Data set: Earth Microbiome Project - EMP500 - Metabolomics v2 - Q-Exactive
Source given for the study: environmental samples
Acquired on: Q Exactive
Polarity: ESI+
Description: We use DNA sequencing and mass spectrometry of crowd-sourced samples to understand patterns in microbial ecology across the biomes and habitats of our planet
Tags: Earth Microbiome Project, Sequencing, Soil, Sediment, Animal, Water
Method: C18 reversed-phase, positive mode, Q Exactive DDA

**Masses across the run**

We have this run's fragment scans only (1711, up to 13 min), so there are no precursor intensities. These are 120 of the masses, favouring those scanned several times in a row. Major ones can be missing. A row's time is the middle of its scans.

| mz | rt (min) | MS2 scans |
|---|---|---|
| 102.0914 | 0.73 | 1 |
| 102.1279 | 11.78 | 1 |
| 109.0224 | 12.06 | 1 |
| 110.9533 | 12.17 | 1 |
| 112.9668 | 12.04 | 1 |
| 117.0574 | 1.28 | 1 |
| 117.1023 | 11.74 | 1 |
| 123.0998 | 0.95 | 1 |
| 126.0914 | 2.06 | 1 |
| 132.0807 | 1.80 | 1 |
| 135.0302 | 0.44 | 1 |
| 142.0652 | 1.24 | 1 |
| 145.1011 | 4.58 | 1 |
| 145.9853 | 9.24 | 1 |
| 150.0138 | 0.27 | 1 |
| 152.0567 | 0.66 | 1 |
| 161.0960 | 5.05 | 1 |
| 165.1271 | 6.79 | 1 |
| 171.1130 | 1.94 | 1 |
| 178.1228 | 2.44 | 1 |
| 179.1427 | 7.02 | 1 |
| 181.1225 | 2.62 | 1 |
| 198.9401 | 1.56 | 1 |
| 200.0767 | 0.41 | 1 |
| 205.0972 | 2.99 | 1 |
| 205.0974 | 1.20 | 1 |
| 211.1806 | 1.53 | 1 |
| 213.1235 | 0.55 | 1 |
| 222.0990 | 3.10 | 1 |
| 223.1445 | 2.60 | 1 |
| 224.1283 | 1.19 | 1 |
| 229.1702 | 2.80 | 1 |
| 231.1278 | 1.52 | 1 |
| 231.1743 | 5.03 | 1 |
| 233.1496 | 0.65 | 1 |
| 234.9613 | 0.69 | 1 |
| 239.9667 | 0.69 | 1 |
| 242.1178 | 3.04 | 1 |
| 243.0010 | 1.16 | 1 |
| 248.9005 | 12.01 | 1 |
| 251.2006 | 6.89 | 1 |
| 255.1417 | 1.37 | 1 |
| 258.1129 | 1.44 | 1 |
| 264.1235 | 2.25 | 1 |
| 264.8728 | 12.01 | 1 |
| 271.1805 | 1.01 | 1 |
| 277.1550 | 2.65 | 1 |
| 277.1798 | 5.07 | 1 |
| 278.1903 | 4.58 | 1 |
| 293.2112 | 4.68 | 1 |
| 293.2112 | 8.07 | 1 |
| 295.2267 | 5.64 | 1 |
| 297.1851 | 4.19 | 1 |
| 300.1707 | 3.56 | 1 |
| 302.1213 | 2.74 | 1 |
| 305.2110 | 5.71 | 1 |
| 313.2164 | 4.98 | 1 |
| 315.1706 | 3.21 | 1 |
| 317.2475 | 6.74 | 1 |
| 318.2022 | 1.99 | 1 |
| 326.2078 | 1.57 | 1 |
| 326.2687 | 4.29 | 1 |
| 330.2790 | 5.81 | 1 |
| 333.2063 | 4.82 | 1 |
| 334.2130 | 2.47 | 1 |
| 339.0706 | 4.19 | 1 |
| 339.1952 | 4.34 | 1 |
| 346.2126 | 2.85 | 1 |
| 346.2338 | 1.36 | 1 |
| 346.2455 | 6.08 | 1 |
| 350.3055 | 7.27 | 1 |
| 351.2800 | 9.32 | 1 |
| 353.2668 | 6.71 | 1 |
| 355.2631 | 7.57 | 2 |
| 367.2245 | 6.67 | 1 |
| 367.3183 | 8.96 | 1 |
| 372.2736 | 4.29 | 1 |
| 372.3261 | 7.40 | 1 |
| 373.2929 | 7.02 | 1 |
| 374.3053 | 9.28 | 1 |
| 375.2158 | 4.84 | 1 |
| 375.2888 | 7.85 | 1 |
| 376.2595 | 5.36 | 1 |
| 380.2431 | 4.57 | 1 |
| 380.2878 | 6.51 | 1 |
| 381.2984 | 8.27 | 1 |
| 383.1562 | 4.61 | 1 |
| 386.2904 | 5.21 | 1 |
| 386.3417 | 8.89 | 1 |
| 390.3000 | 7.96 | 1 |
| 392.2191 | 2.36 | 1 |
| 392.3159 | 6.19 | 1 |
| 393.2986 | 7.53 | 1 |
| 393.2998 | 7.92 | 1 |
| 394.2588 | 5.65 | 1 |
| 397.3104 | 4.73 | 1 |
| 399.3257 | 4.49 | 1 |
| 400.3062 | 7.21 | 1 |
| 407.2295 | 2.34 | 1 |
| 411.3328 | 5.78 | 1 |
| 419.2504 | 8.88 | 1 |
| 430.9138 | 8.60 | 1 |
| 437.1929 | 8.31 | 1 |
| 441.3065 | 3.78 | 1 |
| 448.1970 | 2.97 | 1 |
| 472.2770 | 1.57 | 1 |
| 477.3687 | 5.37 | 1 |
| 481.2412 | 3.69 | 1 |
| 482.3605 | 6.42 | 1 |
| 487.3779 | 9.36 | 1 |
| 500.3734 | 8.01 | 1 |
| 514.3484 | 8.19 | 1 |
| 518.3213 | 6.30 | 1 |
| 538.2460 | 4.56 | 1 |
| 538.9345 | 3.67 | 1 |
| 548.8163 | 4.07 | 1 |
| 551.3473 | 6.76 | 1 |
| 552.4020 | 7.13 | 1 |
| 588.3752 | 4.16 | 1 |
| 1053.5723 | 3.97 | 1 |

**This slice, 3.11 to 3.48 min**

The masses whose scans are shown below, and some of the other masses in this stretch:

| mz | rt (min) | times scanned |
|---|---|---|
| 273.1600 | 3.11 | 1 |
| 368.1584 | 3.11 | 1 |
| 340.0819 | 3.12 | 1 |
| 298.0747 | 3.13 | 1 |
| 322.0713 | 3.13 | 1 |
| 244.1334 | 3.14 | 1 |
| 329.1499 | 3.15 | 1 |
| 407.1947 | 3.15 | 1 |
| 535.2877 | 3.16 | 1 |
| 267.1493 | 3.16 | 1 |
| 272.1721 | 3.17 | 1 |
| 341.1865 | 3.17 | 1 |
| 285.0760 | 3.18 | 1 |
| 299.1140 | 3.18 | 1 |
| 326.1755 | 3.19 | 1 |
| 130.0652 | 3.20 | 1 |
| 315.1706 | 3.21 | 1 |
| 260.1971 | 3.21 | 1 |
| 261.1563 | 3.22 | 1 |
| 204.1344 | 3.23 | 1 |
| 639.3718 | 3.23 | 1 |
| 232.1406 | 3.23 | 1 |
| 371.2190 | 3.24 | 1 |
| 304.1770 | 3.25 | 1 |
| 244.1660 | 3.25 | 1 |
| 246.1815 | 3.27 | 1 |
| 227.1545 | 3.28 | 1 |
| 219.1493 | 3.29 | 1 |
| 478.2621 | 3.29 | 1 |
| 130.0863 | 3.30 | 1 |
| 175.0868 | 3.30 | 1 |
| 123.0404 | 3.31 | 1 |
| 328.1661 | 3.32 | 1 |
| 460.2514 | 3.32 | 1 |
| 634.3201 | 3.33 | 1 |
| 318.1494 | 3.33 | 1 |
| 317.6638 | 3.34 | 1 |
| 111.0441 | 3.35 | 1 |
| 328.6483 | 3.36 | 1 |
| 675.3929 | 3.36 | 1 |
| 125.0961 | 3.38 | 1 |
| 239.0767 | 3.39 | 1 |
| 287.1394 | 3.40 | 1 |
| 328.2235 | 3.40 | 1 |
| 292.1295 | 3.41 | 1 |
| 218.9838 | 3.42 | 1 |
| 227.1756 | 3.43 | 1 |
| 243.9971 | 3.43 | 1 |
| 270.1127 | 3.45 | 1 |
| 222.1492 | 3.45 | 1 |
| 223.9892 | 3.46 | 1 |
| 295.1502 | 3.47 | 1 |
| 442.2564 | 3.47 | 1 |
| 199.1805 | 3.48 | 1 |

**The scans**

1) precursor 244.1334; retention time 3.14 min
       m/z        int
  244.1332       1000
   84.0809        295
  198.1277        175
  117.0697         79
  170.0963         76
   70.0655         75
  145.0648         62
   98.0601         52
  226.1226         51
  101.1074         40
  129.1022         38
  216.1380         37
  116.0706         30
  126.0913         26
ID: The ion is C15H18NO2+. Confidence 0.95.
Annotated peaks: 70.0655 C4H8N+ (loss of C11H10O2); 84.0809 C5H10N+ (loss of C10H8O2); 98.0601 C5H8NO+ (loss of C10H10O); 116.0706 C5H10NO2+ (loss of C10H8); 117.0697 C9H9+ (loss of C6H9NO2); 126.0913 C7H12NO+ (loss of C8H6O); 145.0648 C10H9O+ (loss of C5H9NO); 170.0963 C12H12N+ (loss of C3H6O2); 198.1277 C14H16N+ (loss of CH2O2); 216.1380 C14H18NO+ (loss of CO); 226.1226 C15H16NO+ (loss of H2O); 244.1332 C15H18NO2+ precursor

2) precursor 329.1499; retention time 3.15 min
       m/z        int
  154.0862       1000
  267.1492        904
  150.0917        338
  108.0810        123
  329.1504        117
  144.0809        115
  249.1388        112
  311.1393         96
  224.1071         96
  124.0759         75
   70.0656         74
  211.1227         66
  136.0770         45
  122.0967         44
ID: The ion is C18H21N2O4+. Confidence 0.98.
Annotated peaks: 70.0656 C4H8N+; 108.0810 C7H10N+; 122.0967 C8H12N+; 124.0759 C7H10NO+; 144.0809 C10H10N+ (loss of C8H11NO4); 150.0917 C9H12NO+ (loss of C9H9NO3); 154.0862 C8H12NO2+ (loss of C10H9NO2); 211.1227 C14H15N2+ (loss of C4H6O4); 224.1071 C15H14NO+ (loss of C3H7NO3); 249.1388 C17H17N2+ (loss of CH4O4); 267.1492 C17H19N2O+ (loss of CH2O3); 311.1393 C18H19N2O3+ (loss of H2O); 329.1504 C18H21N2O4+ precursor

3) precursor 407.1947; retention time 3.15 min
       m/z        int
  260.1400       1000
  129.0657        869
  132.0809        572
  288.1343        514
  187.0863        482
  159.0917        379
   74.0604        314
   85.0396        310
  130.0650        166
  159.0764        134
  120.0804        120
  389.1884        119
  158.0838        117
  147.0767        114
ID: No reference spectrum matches. Formula: undetermined. Fragments with one fitting formula: 159.0917 C10H11N2+, 159.0764 C6H11N2O3+, 147.0767 C5H11N2O3+, 132.0809 C9H10N+, 130.0650 C9H8N+, 129.0657 C5H9N2O2+, 120.0804 C8H10N+, 85.0396 C3H5N2O+, 74.0604 C3H8NO+. Often a marker: 159.0917 (tryptophan immonium), 130.0650 (indole methylene); isomers are possible.

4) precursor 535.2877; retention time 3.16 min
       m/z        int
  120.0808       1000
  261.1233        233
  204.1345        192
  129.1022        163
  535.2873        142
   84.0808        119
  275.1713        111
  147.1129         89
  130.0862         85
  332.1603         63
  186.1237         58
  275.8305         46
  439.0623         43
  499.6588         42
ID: Ion C25H39N6O7+, likely [M+H]+ of C25H38N6O7; structure open. Confidence 0.98. Class: Polypeptides.
Annotated peaks: 84.0808 C5H10N+; 120.0808 C8H10N+; 129.1022 C6H13N2O+; 130.0862 C6H12NO2+; 147.1129 C6H15N2O2+; 186.1237 C8H16N3O2+; 204.1345 C8H18N3O3+; 261.1233 C14H17N2O3+; 275.1713 C11H23N4O4+; 332.1603 C17H22N3O4+; 535.2873 C25H39N6O7+ precursor
Ranked candidates for C25H38N6O7 [M+H]+: CC(=O)NC(C)C(=O)NC(Cc1ccccc1)C(=O)NC(C)C(=O)NCC(=O)NC(CCCCN)C(=O)O (in silico) 0.20; none of these 0.80

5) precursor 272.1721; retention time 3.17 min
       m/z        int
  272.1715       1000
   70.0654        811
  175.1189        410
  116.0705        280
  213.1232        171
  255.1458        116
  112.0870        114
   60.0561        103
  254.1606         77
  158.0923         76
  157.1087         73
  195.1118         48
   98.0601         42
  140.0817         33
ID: Ion C11H22N5O3+, likely [M+H]+ of C11H21N5O3; structure open. Confidence 0.96. Class: Carboxylic acids and derivatives.
Annotated peaks: 70.0654 C4H8N+; 98.0601 C5H8NO+ (loss of C6H14N4O2); 112.0870 C5H10N3+ (loss of C6H12N2O3); 116.0705 C5H10NO2+ (loss of C6H12N4O); 140.0817 C6H10N3O+ (loss of C5H12N2O2); 157.1087 C6H13N4O+ (loss of C5H9NO2); 158.0923 C6H12N3O2+ (loss of C5H10N2O); 175.1189 C6H15N4O2+ (loss of C5H7NO); 213.1232 C10H17N2O3+ (loss of CH5N3); 254.1606 C11H20N5O2+ (loss of H2O); 255.1458 C11H19N4O3+ (loss of NH3); 272.1715 C11H22N5O3+ precursor
Ranked candidates for C11H21N5O3 [M+H]+: NC(N)=NCCCC(N)C(=O)N1CCCC1C(=O)O 0.30; Prolylarginine, N=C(N)NCCCC(NC(=O)C1CCCN1)C(=O)O 0.07; none of these 0.63

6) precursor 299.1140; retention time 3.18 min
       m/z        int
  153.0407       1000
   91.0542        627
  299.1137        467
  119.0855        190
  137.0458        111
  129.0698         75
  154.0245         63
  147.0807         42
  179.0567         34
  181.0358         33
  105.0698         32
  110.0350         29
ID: Best formula C15H14N4O3 as [M+H]+; not identified further.
Annotated peaks: 91.0542 C7H7+; 119.0855 C9H11+ (loss of C6H4N4O3); 129.0698 C10H9+ (loss of C5H6N4O3); 137.0458 C5H5N4O+ (loss of C10H10O2); 147.0807 C10H11O+ (loss of C5H4N4O2); 153.0407 C5H5N4O2+ (loss of C10H10O); 154.0245 C5H4N3O3+ (loss of C10H11N); 299.1137 C15H15N4O3+ precursor

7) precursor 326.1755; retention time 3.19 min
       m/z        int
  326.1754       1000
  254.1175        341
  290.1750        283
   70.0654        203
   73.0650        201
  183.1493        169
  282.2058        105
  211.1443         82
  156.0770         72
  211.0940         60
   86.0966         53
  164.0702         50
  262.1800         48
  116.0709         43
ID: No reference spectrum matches. Formula candidates: C20H24NO3+, score 0.59. Assuming C20H24NO3+: peaks explained: 254.1175 C16H16NO2+, 164.0702 C9H10NO2+, 116.0709 C5H10NO2+, 86.0966 C5H12N+, 73.0650 C4H9O+, 70.0654 C4H8N+.

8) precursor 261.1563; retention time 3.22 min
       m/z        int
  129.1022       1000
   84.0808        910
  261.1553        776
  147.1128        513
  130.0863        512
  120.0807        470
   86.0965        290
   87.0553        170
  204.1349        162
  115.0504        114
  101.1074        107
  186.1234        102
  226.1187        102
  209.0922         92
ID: [M+H]+ of C10H20N4O4; a weak lead is glycylglycyllysine, NCCCCC(NC(=O)CNC(=O)CN)C(=O)O or something close to it. Confidence 0.54.
Annotated peaks: 84.0808 C5H10N+ (loss of C5H11N3O4); 86.0965 C5H12N+ (loss of C5H9N3O4); 87.0553 C3H7N2O+ (loss of C7H14N2O3); 101.1074 C5H13N2+ (loss of C5H8N2O4); 115.0504 C4H7N2O2+ (loss of C6H14N2O2); 120.0807 C8H10N+; 129.1022 C6H13N2O+ (loss of C4H8N2O3); 130.0863 C6H12NO2+ (loss of C4H9N3O2); 147.1128 C6H15N2O2+ (loss of C4H6N2O2); 186.1234 C8H16N3O2+ (loss of C2H5NO2); 204.1349 C8H18N3O3+ (loss of C2H3NO); 226.1187 C10H16N3O3+ (loss of H2O + NH3); 261.1553 C10H21N4O4+ precursor

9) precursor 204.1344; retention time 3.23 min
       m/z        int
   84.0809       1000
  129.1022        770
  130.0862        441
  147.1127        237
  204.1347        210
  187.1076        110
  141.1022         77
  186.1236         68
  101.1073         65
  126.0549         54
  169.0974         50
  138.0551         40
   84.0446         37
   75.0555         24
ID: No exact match. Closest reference: N2-Formyl Lysine, NCCCCC(NC=O)C(=O)O ([M+H]+ 175.1077), shifted by +29.0265 (+CH3N). (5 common, 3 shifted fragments) So [M+H]+ of C8H17N3O3. The link is tentative.
Annotated peaks: 84.0809 C5H10N+ (loss of C3H8N2O3); 101.1073 C5H13N2+ (loss of C3H5NO3); 129.1022 C6H13N2O+ (loss of C2H5NO2); 130.0862 C6H12NO2+ (loss of C2H6N2O); 141.1022 C7H13N2O+ (loss of CH5NO2); 147.1127 C6H15N2O2+ (loss of C2H3NO); 169.0974 C8H13N2O2+ (loss of H2O + NH3); 186.1236 C8H16N3O2+ (loss of H2O); 187.1076 C8H15N2O3+ (loss of NH3); 204.1347 C8H18N3O3+ precursor

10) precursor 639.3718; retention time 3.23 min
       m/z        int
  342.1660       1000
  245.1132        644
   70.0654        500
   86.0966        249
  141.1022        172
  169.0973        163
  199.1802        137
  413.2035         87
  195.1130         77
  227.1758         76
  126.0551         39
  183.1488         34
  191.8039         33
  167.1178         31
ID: Ion C30H51N6O9+, likely [M+H]+ of C30H50N6O9; structure open. Confidence 0.98. Class: Polypeptides.
Annotated peaks: 70.0654 C4H8N+; 86.0966 C5H12N+; 141.1022 C7H13N2O+; 169.0973 C8H13N2O2+; 195.1130 C10H15N2O2+; 199.1802 C11H23N2O+; 227.1758 C12H23N2O2+; 245.1132 C10H17N2O5+; 342.1660 C15H24N3O6+; 413.2035 C18H29N4O7+
Ranked candidates for C30H50N6O9 [M+H]+: CCC(C)C(N)C(=O)NC(C(=O)NC(C)C(=O)N1CCCC1C(=O)N1CCCC1C(=O)NC(CCC(=O)O)C(=O)O)C(C)CC (in silico) 0.08; CCC(C)C(N)C(=O)NC(CC(C)C)C(=O)NC(C)C(=O)N1CCCC1C(=O)N1CCCC1C(=O)NC(CCC(=O)O)C(=O)O (in silico) 0.03; none of these 0.89

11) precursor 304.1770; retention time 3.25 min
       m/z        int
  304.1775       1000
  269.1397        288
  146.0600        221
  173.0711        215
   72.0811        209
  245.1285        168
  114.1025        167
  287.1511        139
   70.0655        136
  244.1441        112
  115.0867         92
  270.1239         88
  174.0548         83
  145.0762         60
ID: Ion formula probably C15H22N5O2+. Confidence 0.65.
Annotated peaks: 70.0655 C4H8N+; 72.0811 C4H10N+; 114.1025 C5H12N3+ (loss of C10H10N2O2); 115.0867 C5H11N2O+ (loss of C10H11N3O); 145.0762 C9H9N2+ (loss of C6H13N3O2); 146.0600 C9H8NO+ (loss of C6H14N4O); 173.0711 C10H9N2O+ (loss of C5H13N3O); 174.0548 C10H8NO2+ (loss of C5H14N4); 244.1441 C14H18N3O+ (loss of CH4N2O); 245.1285 C14H17N2O2+ (loss of CH5N3); 269.1397 C15H17N4O+ (loss of H2O + NH3); 287.1511 C15H19N4O2+ (loss of NH3); 304.1775 C15H22N5O2+ precursor
Ranked candidates for C15H21N5O2 [M+H]+: N=C(N)NCCCCNC(=O)CC1C(=O)Nc2ccccc21 (in silico) 0.11; N=C(N)NCCCCNC(=O)Cc1c[nH]c2ccc(O)cc12 (in silico) 0.04; none of these 0.85

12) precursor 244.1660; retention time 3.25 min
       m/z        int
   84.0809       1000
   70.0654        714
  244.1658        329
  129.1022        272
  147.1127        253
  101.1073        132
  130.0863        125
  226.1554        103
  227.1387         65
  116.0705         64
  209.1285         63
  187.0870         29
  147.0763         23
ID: [M+H]+ of C11H21N3O3. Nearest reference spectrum Lysylproline, NCCCCC(N)C(=O)N1CCCC1C(=O)O; the fit is partial, so an isomer is as likely.
Annotated peaks: 70.0654 C4H8N+ (loss of C7H14N2O3); 84.0809 C5H10N+ (loss of C6H12N2O3); 101.1073 C5H13N2+ (loss of C6H9NO3); 116.0705 C5H10NO2+ (loss of C6H12N2O); 129.1022 C6H13N2O+ (loss of C5H9NO2); 130.0863 C6H12NO2+ (loss of C5H10N2O); 147.1127 C6H15N2O2+ (loss of C5H7NO); 209.1285 C11H17N2O2+ (loss of H2O + NH3); 226.1554 C11H20N3O2+ (loss of H2O); 227.1387 C11H19N2O3+ (loss of NH3); 244.1658 C11H22N3O3+ precursor

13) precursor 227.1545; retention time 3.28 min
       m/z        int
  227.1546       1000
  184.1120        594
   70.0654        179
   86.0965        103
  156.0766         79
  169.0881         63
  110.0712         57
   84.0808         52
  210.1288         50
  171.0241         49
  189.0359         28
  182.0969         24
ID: Ion C15H19N2+, likely [M+H]+ of C15H18N2; structure open. Confidence 0.99.
Annotated peaks: 70.0654 C4H8N+ (loss of C11H11N); 84.0808 C5H10N+ (loss of C10H9N); 86.0965 C5H12N+ (loss of C10H7N); 169.0881 C12H11N+•; 182.0969 C13H12N+ (loss of C2H7N); 184.1120 C13H14N+ (loss of C2H5N); 227.1546 C15H19N2+ precursor
Ranked candidates for C15H18N2 [M+H]+: c1cc2c3c(c1)c1c(n3CCNC2)CCCC1 0.18; Pirlindole, Cc1ccc2c(c1)c1c3n2CCNC3CCC1 0.17; none of these 0.65

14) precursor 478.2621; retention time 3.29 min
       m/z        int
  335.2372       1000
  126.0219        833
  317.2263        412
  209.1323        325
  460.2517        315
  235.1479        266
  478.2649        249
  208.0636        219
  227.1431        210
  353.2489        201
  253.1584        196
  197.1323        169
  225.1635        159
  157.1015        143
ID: The ion is C26H40NO5S+. Confidence 1.00. Class: Steroids and steroid derivatives.
Annotated peaks: 126.0219 C2H8NO3S+; 157.1015 C12H13+; 197.1323 C15H17+; 208.0636 C7H14NO4S+; 209.1323 C16H17+; 225.1635 C17H21+; 227.1431 C16H19O+; 235.1479 C18H19+; 253.1584 C18H21O+; 317.2263 C24H29+; 335.2372 C24H31O+; 460.2517 C26H38NO4S+ (loss of H2O); 478.2649 C26H40NO5S+ precursor

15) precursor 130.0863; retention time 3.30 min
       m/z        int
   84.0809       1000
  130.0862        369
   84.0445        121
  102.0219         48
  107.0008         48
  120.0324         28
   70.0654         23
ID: Tentatively Pipecolic acid, O=C(O)C1CCCCN1 (C6H11NO2, [M+H]+). Confidence 0.61. Class: Carboxylic acids and derivatives.
Annotated peaks: 84.0445 C4H6NO+ (loss of C2H6O); 84.0809 C5H10N+ (loss of CH2O2); 130.0862 C6H12NO2+ precursor
Ranked candidates for C6H11NO2 [M+H]+: Pipecolic acid, O=C(O)C1CCCCN1 0.61; none of these 0.39

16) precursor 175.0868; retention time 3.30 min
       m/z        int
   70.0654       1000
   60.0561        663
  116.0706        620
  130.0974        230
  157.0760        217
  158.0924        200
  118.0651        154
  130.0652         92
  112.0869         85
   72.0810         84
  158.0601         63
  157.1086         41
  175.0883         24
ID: Ion formula probably C10H11N2O+. This scan alone may not settle the call.

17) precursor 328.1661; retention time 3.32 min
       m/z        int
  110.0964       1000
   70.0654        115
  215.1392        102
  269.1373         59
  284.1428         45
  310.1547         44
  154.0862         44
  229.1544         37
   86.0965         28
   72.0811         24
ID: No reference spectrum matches. Formula candidates: C18H22N3O3+, score 0.83. Top candidate: [M+H]+ of C18H21N3O3. Assuming C18H22N3O3+: assigned product ions: 310.1547 C18H20N3O2+, 154.0862 C8H12NO2+, 110.0964 C7H12N+, 70.0654 C4H8N+.

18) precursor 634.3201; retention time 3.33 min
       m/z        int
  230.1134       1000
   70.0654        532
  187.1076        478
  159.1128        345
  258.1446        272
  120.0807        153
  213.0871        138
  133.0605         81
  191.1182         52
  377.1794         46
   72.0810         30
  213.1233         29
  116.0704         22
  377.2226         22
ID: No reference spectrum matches. Formula: undetermined. Fragments with one fitting formula: 159.1128 C7H15N2O2+, 120.0807 C8H10N+, 70.0654 C4H8N+. Often a marker: 120.0807 (phenylalanine immonium), 70.0654 (proline immonium); isomers are possible.

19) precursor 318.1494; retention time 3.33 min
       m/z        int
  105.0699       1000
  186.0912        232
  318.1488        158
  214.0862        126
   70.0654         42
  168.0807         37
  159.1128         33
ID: The ion is C21H20NO2+. Confidence 0.93.
Annotated peaks: 70.0654 C4H8N+; 105.0699 C8H9+; 186.0912 C12H12NO+ (loss of C9H8O); 214.0862 C13H12NO2+ (loss of C8H8); 318.1488 C21H20NO2+ precursor

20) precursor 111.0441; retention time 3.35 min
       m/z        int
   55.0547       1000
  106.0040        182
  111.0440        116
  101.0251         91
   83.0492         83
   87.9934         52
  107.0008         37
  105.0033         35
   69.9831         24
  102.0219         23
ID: The ion is C6H7O2+. Confidence 0.99.
Annotated peaks: 55.0547 C4H7+ (loss of C2O2); 83.0492 C5H7O+ (loss of CO); 111.0440 C6H7O2+ precursor
Ranked candidates for C6H6O2 [M+H]+: Hydroquinone, Oc1ccc(O)cc1 0.19; none of these 0.81

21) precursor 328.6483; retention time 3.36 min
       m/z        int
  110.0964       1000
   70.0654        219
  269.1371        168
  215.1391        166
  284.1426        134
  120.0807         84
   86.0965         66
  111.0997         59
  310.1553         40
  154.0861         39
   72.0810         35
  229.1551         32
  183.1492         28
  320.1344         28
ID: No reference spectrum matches. Formula: undetermined. Fragments with one fitting formula: 120.0807 C8H10N+, 110.0964 C7H12N+, 86.0965 C5H12N+, 70.0654 C4H8N+. Often a marker: 70.0654 (proline immonium); isomers are possible.

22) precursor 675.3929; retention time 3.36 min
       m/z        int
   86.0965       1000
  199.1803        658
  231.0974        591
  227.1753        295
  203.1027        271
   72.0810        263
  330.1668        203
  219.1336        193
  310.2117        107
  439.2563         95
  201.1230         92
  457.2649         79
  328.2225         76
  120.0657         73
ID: Ion C30H55N6O11+, likely [M+H]+ of C30H54N6O11; structure open. Confidence 0.98.
Annotated peaks: 72.0810 C4H10N+; 86.0965 C5H12N+; 120.0657 C4H10NO3+; 199.1803 C11H23N2O+; 201.1230 C9H17N2O3+; 203.1027 C8H15N2O4+; 219.1336 C9H19N2O4+; 227.1753 C12H23N2O2+; 231.0974 C9H15N2O5+; 310.2117 C16H28N3O3+; 328.2225 C16H30N3O4+; 330.1668 C14H24N3O6+

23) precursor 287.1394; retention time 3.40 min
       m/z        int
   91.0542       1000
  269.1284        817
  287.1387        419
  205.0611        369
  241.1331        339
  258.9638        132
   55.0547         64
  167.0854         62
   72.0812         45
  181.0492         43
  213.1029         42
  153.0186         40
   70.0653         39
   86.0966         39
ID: The ion is C16H19N2O3+. Confidence 0.98.
Annotated peaks: 55.0547 C4H7+; 72.0812 C4H10N+; 91.0542 C7H7+ (loss of C9H12N2O3); 167.0854 C13H11+ (loss of C3H8N2O3); 205.0611 C10H9N2O3+ (loss of C6H10); 213.1029 C13H13N2O+ (loss of C3H6O2); 241.1331 C15H17N2O+ (loss of CH2O2); 269.1284 C16H17N2O2+ (loss of H2O); 287.1387 C16H19N2O3+ precursor

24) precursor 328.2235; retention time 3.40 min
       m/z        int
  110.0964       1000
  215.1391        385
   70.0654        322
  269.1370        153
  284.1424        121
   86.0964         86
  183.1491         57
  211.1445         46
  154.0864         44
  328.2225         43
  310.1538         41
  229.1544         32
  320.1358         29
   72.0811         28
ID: Ion C16H30N3O4+, likely [M+H]+ of C16H29N3O4; structure open. Confidence 0.78.
Annotated peaks: 70.0654 C4H8N+; 86.0964 C5H12N+; 110.0964 C7H12N+; 154.0864 C8H12NO2+ (loss of C8H18N2O2); 183.1491 C10H19N2O+ (loss of C6H11NO3); 211.1445 C11H19N2O2+ (loss of C5H11NO2); 215.1391 C10H19N2O3+ (loss of C6H11NO); 328.2225 C16H30N3O4+ precursor
Ranked candidates for C16H29N3O4 [M+H]+: Ile-Pro-Val, CCC(C)C(N)C(=O)N1CCCC1C(=O)NC(C(=O)O)C(C)C 0.28; Leu-Pro-Val, CC(C)CC(N)C(=O)N1CCCC1C(=O)NC(C(=O)O)C(C)C 0.08; CCC(C)C(NC(=O)C1CCCN1C(=O)C(N)C(C)C)C(=O)O 0.08; COC(=O)C(C)(C)NC(=O)C1CCCN1C(=O)C(N)CC(C)C (in silico) 0.03; none of these 0.53

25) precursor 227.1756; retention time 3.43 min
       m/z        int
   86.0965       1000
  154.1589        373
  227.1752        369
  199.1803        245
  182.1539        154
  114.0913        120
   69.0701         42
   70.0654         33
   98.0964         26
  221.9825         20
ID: The ion is C12H23N2O2+. Confidence 1.00.
Annotated peaks: 69.0701 C5H9+ (loss of C7H14N2O2); 86.0965 C5H12N+ (loss of C7H11NO2); 114.0913 C6H12NO+ (loss of C6H11NO); 154.1589 C10H20N+ (loss of C2H3NO2); 182.1539 C11H20NO+ (loss of CH3NO); 199.1803 C11H23N2O+ (loss of CO); 227.1752 C12H23N2O2+ precursor

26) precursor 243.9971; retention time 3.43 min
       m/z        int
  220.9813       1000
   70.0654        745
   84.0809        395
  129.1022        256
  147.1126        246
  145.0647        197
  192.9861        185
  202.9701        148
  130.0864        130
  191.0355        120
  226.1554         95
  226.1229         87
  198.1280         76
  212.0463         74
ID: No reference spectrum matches. Formula: undetermined.

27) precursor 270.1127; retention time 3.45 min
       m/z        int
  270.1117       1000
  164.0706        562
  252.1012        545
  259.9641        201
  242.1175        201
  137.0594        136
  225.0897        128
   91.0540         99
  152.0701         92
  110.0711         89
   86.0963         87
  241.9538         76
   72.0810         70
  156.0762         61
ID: Ion formula probably C16H16NO3+. Confidence 0.88.
Annotated peaks: 72.0810 C4H10N+ (loss of C12H6O3); 91.0540 C7H7+ (loss of C9H9NO3); 137.0594 C8H9O2+ (loss of C8H7NO); 152.0701 C8H10NO2+ (loss of C8H6O); 164.0706 C9H10NO2+ (loss of C7H6O); 242.1175 C15H16NO2+ (loss of CO); 252.1012 C16H14NO2+ (loss of H2O); 270.1117 C16H16NO3+ precursor

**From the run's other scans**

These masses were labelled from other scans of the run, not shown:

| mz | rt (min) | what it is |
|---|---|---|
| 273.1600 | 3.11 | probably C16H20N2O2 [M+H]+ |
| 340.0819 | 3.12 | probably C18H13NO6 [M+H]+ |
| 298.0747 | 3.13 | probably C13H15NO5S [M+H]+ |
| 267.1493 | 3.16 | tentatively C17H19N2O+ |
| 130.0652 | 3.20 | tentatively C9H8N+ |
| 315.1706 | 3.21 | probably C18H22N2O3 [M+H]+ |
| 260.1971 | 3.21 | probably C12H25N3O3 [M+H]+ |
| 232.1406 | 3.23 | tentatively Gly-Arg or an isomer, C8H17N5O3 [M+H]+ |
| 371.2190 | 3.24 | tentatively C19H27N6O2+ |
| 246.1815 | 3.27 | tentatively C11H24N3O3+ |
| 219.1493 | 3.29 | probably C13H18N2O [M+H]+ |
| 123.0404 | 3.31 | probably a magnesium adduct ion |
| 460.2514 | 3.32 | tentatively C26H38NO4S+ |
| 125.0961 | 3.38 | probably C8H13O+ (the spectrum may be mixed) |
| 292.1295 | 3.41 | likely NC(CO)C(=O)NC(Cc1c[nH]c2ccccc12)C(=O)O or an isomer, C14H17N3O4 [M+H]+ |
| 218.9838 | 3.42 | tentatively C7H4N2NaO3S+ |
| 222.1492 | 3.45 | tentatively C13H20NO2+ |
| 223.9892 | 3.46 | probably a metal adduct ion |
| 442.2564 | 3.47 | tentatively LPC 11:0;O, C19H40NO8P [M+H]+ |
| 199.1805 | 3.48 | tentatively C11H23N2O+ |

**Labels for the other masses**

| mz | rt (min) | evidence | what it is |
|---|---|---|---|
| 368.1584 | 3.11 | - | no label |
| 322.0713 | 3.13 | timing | probably [M+H-H2O]+ of the molecule that gives 340.0819 (C18H13NO6) |
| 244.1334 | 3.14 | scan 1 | C15H18NO2+ |
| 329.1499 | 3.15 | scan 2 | C18H21N2O4+ |
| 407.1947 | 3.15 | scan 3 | no label |
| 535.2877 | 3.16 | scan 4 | probably C25H38N6O7 [M+H]+ |
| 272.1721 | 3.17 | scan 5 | probably C11H21N5O3 [M+H]+ |
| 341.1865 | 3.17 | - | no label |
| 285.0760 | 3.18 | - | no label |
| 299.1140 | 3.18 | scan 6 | probably C15H14N4O3 [M+H]+ |
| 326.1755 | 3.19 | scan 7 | no label |
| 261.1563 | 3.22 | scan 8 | tentatively glycylglycyllysine or an isomer, C10H20N4O4 [M+H]+ |
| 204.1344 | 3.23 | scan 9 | probably C8H17N3O3 [M+H]+ |
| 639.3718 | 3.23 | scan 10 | probably C30H50N6O9 [M+H]+ |
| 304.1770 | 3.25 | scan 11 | tentatively C15H22N5O2+ |
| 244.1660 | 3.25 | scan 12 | tentatively Lysylproline or an isomer, C11H21N3O3 [M+H]+ |
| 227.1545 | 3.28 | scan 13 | probably C15H18N2 [M+H]+ |
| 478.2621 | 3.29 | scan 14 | C26H40NO5S+ |
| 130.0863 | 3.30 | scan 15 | tentatively Pipecolic acid, C6H11NO2 [M+H]+ |
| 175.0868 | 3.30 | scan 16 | tentatively C10H11N2O+ |
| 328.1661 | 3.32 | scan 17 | no label |
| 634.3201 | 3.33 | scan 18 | no label |
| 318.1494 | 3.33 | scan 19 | C21H20NO2+ |
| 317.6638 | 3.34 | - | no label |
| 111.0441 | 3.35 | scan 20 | C6H7O2+ |
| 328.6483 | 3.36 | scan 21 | no label |
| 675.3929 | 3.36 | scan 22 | probably C30H54N6O11 [M+H]+ |
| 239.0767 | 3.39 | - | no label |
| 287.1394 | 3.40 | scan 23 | C16H19N2O3+ |
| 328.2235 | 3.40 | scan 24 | probably C16H29N3O4 [M+H]+ |
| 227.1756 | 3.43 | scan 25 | C12H23N2O2+ |
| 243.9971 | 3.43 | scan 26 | no label |
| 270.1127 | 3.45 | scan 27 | tentatively C16H16NO3+ |
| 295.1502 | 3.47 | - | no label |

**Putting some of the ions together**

- At 3.12 min, 2 masses probably come from one molecule, C18H13NO6: 340.0819 [M+H]+ and 322.0713 [M+H-H2O]+.